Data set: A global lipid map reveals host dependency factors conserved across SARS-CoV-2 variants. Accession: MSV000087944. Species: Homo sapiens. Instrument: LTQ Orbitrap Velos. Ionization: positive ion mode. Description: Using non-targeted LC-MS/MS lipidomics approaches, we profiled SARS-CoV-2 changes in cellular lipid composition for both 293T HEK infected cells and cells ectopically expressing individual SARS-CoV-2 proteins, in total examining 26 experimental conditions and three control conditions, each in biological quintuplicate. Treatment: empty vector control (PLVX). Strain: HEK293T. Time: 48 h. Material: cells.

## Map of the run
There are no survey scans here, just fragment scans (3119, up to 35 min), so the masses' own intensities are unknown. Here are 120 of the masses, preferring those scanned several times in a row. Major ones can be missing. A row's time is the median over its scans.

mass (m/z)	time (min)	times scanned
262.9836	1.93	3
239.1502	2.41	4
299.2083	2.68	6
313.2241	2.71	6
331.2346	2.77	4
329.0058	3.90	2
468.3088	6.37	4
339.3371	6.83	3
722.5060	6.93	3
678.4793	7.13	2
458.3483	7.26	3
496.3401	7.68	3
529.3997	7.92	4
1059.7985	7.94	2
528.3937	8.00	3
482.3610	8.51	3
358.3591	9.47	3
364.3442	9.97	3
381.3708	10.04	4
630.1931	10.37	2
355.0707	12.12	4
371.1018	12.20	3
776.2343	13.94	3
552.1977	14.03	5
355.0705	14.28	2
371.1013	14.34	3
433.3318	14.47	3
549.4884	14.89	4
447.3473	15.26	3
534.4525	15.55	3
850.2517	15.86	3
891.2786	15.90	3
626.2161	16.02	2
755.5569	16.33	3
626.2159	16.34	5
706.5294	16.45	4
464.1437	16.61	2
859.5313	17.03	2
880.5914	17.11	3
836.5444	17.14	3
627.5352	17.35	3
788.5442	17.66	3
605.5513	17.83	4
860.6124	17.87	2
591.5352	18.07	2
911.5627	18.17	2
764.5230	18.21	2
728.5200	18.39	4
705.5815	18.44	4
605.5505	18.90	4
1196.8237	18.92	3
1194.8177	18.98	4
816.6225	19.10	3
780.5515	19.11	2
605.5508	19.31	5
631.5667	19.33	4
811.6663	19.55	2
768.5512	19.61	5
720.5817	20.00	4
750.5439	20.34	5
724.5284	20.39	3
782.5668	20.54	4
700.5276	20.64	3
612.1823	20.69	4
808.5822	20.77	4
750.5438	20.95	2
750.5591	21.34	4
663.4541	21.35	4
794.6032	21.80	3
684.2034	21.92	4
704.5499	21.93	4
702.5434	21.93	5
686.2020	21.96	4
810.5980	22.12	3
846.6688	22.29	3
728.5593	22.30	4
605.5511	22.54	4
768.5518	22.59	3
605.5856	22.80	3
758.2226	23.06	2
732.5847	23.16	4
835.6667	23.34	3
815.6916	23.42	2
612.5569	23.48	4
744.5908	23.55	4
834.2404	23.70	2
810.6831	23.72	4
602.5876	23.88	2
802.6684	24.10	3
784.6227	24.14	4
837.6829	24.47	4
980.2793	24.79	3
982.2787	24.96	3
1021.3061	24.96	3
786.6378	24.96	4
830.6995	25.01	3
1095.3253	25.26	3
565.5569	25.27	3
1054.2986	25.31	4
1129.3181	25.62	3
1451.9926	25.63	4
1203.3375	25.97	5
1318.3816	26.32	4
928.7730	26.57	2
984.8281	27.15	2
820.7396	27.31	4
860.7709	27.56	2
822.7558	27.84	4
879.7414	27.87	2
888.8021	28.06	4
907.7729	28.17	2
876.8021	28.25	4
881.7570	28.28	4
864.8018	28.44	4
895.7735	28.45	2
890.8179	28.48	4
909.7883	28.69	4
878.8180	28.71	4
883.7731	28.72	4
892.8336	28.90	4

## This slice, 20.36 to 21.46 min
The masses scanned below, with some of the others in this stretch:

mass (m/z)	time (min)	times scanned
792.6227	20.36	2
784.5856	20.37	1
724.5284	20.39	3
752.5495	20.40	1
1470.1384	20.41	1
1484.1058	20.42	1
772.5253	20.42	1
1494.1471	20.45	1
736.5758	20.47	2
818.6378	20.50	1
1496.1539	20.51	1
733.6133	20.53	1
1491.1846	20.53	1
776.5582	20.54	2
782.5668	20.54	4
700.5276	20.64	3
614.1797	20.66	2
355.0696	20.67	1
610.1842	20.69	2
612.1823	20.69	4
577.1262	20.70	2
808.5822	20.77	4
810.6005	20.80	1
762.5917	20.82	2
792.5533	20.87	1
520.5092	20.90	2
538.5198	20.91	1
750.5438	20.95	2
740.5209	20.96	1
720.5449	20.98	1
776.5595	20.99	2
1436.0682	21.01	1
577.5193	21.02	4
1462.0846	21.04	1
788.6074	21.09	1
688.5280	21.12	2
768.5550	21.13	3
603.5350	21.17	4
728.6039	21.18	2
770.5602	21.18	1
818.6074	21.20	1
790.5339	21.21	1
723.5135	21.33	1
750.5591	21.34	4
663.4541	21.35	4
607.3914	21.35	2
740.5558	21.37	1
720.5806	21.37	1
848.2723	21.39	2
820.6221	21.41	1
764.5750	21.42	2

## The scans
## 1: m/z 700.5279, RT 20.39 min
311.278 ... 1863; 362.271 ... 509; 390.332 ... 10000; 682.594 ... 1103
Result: Composition C39H75NO7P+; not identified further. A better scan would help confirm this.

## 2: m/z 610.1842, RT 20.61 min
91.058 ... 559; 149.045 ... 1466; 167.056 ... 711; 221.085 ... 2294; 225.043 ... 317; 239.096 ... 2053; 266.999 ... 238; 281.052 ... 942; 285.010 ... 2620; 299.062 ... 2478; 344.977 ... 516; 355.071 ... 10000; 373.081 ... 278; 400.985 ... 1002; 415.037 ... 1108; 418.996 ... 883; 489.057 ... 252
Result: Likely siloxane background ion. Confidence 0.95.

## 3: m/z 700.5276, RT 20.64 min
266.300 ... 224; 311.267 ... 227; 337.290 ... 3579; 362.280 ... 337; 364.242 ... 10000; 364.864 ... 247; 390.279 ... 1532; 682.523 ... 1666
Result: Composition C39H75NO7P+; not identified further. A better scan would help confirm this.

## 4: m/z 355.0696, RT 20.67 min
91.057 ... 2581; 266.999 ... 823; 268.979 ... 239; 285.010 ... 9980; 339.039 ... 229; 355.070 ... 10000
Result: Likely siloxane background ion. Confidence 0.95.

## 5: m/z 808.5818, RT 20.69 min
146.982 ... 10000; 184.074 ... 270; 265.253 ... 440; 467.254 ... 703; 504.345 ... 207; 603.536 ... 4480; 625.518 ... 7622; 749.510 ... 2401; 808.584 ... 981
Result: Composition C44H84NNaO8P+; not identified further. Confidence 0.95. Class: Glycerophospholipids.
Fragment ions: m/z 146.982 C2H5NaO4P+; m/z 265.253 C18H33O+; m/z 467.254 C23H41NaO6P+; m/z 603.536 C39H71O4+; m/z 749.510 C41H75NaO8P+ (loss of C3H9N); m/z 808.584 precursor

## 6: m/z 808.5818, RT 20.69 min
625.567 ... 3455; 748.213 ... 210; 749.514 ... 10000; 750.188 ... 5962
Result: Tentative composition C44H84NNaO8P+. A better scan would help confirm this.

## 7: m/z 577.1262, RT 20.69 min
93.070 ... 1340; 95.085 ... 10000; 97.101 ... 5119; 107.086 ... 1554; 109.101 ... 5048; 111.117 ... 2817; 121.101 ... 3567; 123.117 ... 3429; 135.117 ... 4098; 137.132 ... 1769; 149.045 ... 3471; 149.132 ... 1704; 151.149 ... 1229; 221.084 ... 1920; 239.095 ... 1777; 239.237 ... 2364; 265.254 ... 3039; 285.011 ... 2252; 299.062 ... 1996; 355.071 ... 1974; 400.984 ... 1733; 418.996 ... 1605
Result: Fragments with one fitting formula: 151.149 C11H19+, 149.132 C11H17+, 149.045 C5H9O5+, 137.132 C10H17+, 135.117 C10H15+, 123.117 C9H15+, 121.101 C9H13+, 111.117 C8H15+, 109.101 C8H13+, 107.086 C8H11+, 97.101 C7H13+, 95.085 C7H11+, 93.070 C7H9+. No confident formula. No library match.

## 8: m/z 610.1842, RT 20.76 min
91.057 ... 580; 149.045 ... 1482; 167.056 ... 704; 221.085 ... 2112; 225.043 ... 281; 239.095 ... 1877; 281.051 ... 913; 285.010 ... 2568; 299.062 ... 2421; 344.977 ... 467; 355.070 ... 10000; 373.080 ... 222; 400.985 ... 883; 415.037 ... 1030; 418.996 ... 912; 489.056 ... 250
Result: Likely siloxane background ion. Confidence 0.95.

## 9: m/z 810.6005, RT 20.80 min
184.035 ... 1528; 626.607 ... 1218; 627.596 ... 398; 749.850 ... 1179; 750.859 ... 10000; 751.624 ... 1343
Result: Tentative composition C46H85NO8P+. Some main peaks are unassigned, so the spectrum may be mixed.

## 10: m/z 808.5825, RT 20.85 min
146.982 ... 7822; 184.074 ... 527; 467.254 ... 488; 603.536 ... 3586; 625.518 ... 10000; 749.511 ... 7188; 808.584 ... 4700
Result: Tentative composition C44H84NNaO8P+. Confidence 0.64.
Fragment ions: m/z 146.982 C2H5NaO4P+; m/z 467.254 C23H41NaO6P+; m/z 603.536 C39H71O4+; m/z 749.511 C41H75NaO8P+ (loss of C3H9N); m/z 808.584 precursor

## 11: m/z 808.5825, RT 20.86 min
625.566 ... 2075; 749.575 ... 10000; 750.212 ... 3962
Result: Likely the lipid PC 36:2 (C44H84NO8P, [M+Na]+). A better scan would help confirm this. Confidence 0.71.
Fragment ions: m/z 625.566 C37H79NaO3P+; m/z 749.575 C44H80NO6P+•

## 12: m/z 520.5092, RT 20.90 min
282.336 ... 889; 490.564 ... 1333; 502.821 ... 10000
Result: Composition C34H66NO2+; not identified further. A better scan would help confirm this. Some main peaks are unassigned, so the spectrum may be mixed.

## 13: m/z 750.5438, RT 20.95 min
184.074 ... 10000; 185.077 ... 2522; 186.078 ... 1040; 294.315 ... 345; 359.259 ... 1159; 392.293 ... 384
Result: Tentative composition C43H77NO7P+. Confidence 0.82.
Fragment ions: m/z 184.074 C5H15NO4P+; m/z 359.259 C23H35O3+

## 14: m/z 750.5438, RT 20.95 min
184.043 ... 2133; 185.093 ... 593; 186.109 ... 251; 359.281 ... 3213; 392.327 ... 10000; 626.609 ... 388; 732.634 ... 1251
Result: Tentative composition C43H77NO7P+. A better scan would help confirm this.

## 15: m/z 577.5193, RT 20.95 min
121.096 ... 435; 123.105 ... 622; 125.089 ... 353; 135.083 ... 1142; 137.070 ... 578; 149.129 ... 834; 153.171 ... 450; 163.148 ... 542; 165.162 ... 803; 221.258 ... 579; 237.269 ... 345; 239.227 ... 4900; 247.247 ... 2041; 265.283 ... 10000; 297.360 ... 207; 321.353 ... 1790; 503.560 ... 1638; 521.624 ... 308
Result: Tentative composition C37H69O4+. Some main peaks are unassigned, so the spectrum may be mixed.

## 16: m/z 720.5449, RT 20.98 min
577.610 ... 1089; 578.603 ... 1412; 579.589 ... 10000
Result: Tentative composition C39H77NO8P+. What was isolated is the M+2 isotope of that ion.

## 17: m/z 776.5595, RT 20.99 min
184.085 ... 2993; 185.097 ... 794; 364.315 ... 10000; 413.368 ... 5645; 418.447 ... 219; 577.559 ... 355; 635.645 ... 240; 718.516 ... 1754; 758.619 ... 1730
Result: Tentative composition C45H79NO7P+. A better scan would help confirm this.

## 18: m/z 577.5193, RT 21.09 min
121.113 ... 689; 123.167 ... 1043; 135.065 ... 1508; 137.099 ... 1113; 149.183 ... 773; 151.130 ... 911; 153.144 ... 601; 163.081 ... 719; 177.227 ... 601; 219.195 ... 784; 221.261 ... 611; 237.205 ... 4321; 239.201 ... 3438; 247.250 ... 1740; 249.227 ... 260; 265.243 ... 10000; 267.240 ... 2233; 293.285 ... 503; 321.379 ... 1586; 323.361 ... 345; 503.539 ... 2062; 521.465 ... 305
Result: Tentative composition C37H69O4+. Some main peaks are unassigned, so the spectrum may be mixed.

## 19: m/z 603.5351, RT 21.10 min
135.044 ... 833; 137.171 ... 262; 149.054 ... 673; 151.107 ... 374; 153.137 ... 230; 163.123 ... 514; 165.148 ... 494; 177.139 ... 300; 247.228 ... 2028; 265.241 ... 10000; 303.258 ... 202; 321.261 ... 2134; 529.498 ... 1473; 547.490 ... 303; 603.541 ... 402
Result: Tentative composition C39H71O4+. Some main peaks are unassigned, so the spectrum may be mixed.

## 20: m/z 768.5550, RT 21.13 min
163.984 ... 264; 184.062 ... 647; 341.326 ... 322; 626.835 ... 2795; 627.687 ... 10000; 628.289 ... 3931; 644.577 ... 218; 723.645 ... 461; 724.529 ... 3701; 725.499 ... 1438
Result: Tentative composition C43H79NO8P+. Some main peaks are unassigned, so the spectrum may be mixed.

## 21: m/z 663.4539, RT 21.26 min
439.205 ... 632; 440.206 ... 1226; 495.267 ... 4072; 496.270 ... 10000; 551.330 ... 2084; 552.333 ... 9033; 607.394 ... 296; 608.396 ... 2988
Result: Likely Tris(2,4-di-tert-butylphenyl)phosphate, CC(C)(C)c1ccc(OP(=O)(Oc2ccc(C(C)(C)C)cc2C(C)(C)C)Oc2ccc(C(C)(C)C)cc2C(C)(C)C)c(C(C)(C)C)c1 (C42H63O4P, [M+H]+).

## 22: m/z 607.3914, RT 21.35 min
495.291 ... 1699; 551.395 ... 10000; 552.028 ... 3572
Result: Tentative composition C38H56O4P+. A better scan would help confirm this. Some main peaks are unassigned, so the spectrum may be mixed.

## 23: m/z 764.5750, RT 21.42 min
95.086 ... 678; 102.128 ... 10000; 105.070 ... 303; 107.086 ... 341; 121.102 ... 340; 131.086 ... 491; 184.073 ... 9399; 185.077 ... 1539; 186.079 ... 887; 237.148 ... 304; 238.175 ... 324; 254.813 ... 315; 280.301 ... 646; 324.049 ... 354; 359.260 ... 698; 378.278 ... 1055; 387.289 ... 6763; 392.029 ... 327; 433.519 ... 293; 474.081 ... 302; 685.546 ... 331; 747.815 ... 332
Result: Fragments with one fitting formula: 102.128 C6H16N+, 95.086 C7H11+. No confident formula. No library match.

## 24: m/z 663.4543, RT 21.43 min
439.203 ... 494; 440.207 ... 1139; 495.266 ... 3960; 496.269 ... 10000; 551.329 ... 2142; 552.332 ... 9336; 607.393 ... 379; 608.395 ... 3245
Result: Likely Tris(2,4-di-tert-butylphenyl)phosphate, CC(C)(C)c1ccc(OP(=O)(Oc2ccc(C(C)(C)C)cc2C(C)(C)C)Oc2ccc(C(C)(C)C)cc2C(C)(C)C)c(C(C)(C)C)c1 (C42H63O4P, [M+H]+).

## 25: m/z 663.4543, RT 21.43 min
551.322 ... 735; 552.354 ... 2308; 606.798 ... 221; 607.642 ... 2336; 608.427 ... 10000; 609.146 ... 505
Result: Composition C42H64O4P+; not identified further. A better scan would help confirm this.

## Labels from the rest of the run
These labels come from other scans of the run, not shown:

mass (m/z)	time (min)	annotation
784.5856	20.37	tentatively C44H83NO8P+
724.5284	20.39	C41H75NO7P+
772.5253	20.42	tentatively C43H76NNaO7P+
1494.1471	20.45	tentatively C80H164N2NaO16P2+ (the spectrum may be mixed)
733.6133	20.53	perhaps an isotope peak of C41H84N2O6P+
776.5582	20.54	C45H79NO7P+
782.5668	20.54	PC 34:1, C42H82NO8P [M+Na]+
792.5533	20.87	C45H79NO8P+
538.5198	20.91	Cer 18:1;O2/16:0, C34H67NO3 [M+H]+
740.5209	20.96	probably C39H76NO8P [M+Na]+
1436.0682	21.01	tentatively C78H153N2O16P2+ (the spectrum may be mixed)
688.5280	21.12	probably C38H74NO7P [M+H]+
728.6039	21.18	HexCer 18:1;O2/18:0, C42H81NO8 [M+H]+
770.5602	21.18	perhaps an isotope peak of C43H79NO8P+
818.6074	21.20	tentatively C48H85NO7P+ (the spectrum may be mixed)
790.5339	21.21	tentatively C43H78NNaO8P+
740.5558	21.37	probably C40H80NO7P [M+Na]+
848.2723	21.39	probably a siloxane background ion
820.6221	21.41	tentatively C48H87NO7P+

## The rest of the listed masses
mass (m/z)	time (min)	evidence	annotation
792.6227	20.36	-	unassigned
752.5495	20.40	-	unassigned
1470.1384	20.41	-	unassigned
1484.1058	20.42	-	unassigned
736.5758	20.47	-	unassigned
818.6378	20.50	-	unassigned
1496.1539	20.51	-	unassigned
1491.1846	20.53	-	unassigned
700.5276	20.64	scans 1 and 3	probably C39H75NO7P+
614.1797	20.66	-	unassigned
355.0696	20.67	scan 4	probably a siloxane background ion
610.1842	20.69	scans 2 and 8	probably a siloxane background ion
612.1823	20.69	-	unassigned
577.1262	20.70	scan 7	unassigned
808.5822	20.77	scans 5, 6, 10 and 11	likely PC 36:2, C44H84NO8P [M+Na]+
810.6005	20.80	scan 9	tentatively C46H85NO8P+ (the spectrum may be mixed)
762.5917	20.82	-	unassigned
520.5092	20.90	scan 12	probably C34H66NO2+ (the spectrum may be mixed)
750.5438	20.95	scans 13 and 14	tentatively C43H77NO7P+
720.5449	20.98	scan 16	perhaps an isotope peak of C39H77NO8P+
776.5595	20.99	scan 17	tentatively C45H79NO7P+
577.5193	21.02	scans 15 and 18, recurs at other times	tentatively C37H69O4+ (the spectrum may be mixed) (perhaps background, or a peak's tail)
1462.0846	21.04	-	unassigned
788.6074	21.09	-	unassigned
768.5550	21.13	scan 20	tentatively C43H79NO8P+ (the spectrum may be mixed)
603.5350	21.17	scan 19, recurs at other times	tentatively C39H71O4+ (the spectrum may be mixed) (perhaps background, or a peak's tail)
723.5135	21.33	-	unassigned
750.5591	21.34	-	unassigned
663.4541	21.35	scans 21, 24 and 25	likely Tris(2,4-di-tert-butylphenyl)phosphate, C42H63O4P [M+H]+, usually a lab contaminant
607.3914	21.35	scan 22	tentatively C38H56O4P+ (the spectrum may be mixed)
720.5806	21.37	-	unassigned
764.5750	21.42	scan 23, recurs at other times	unassigned (perhaps background, or a peak's tail)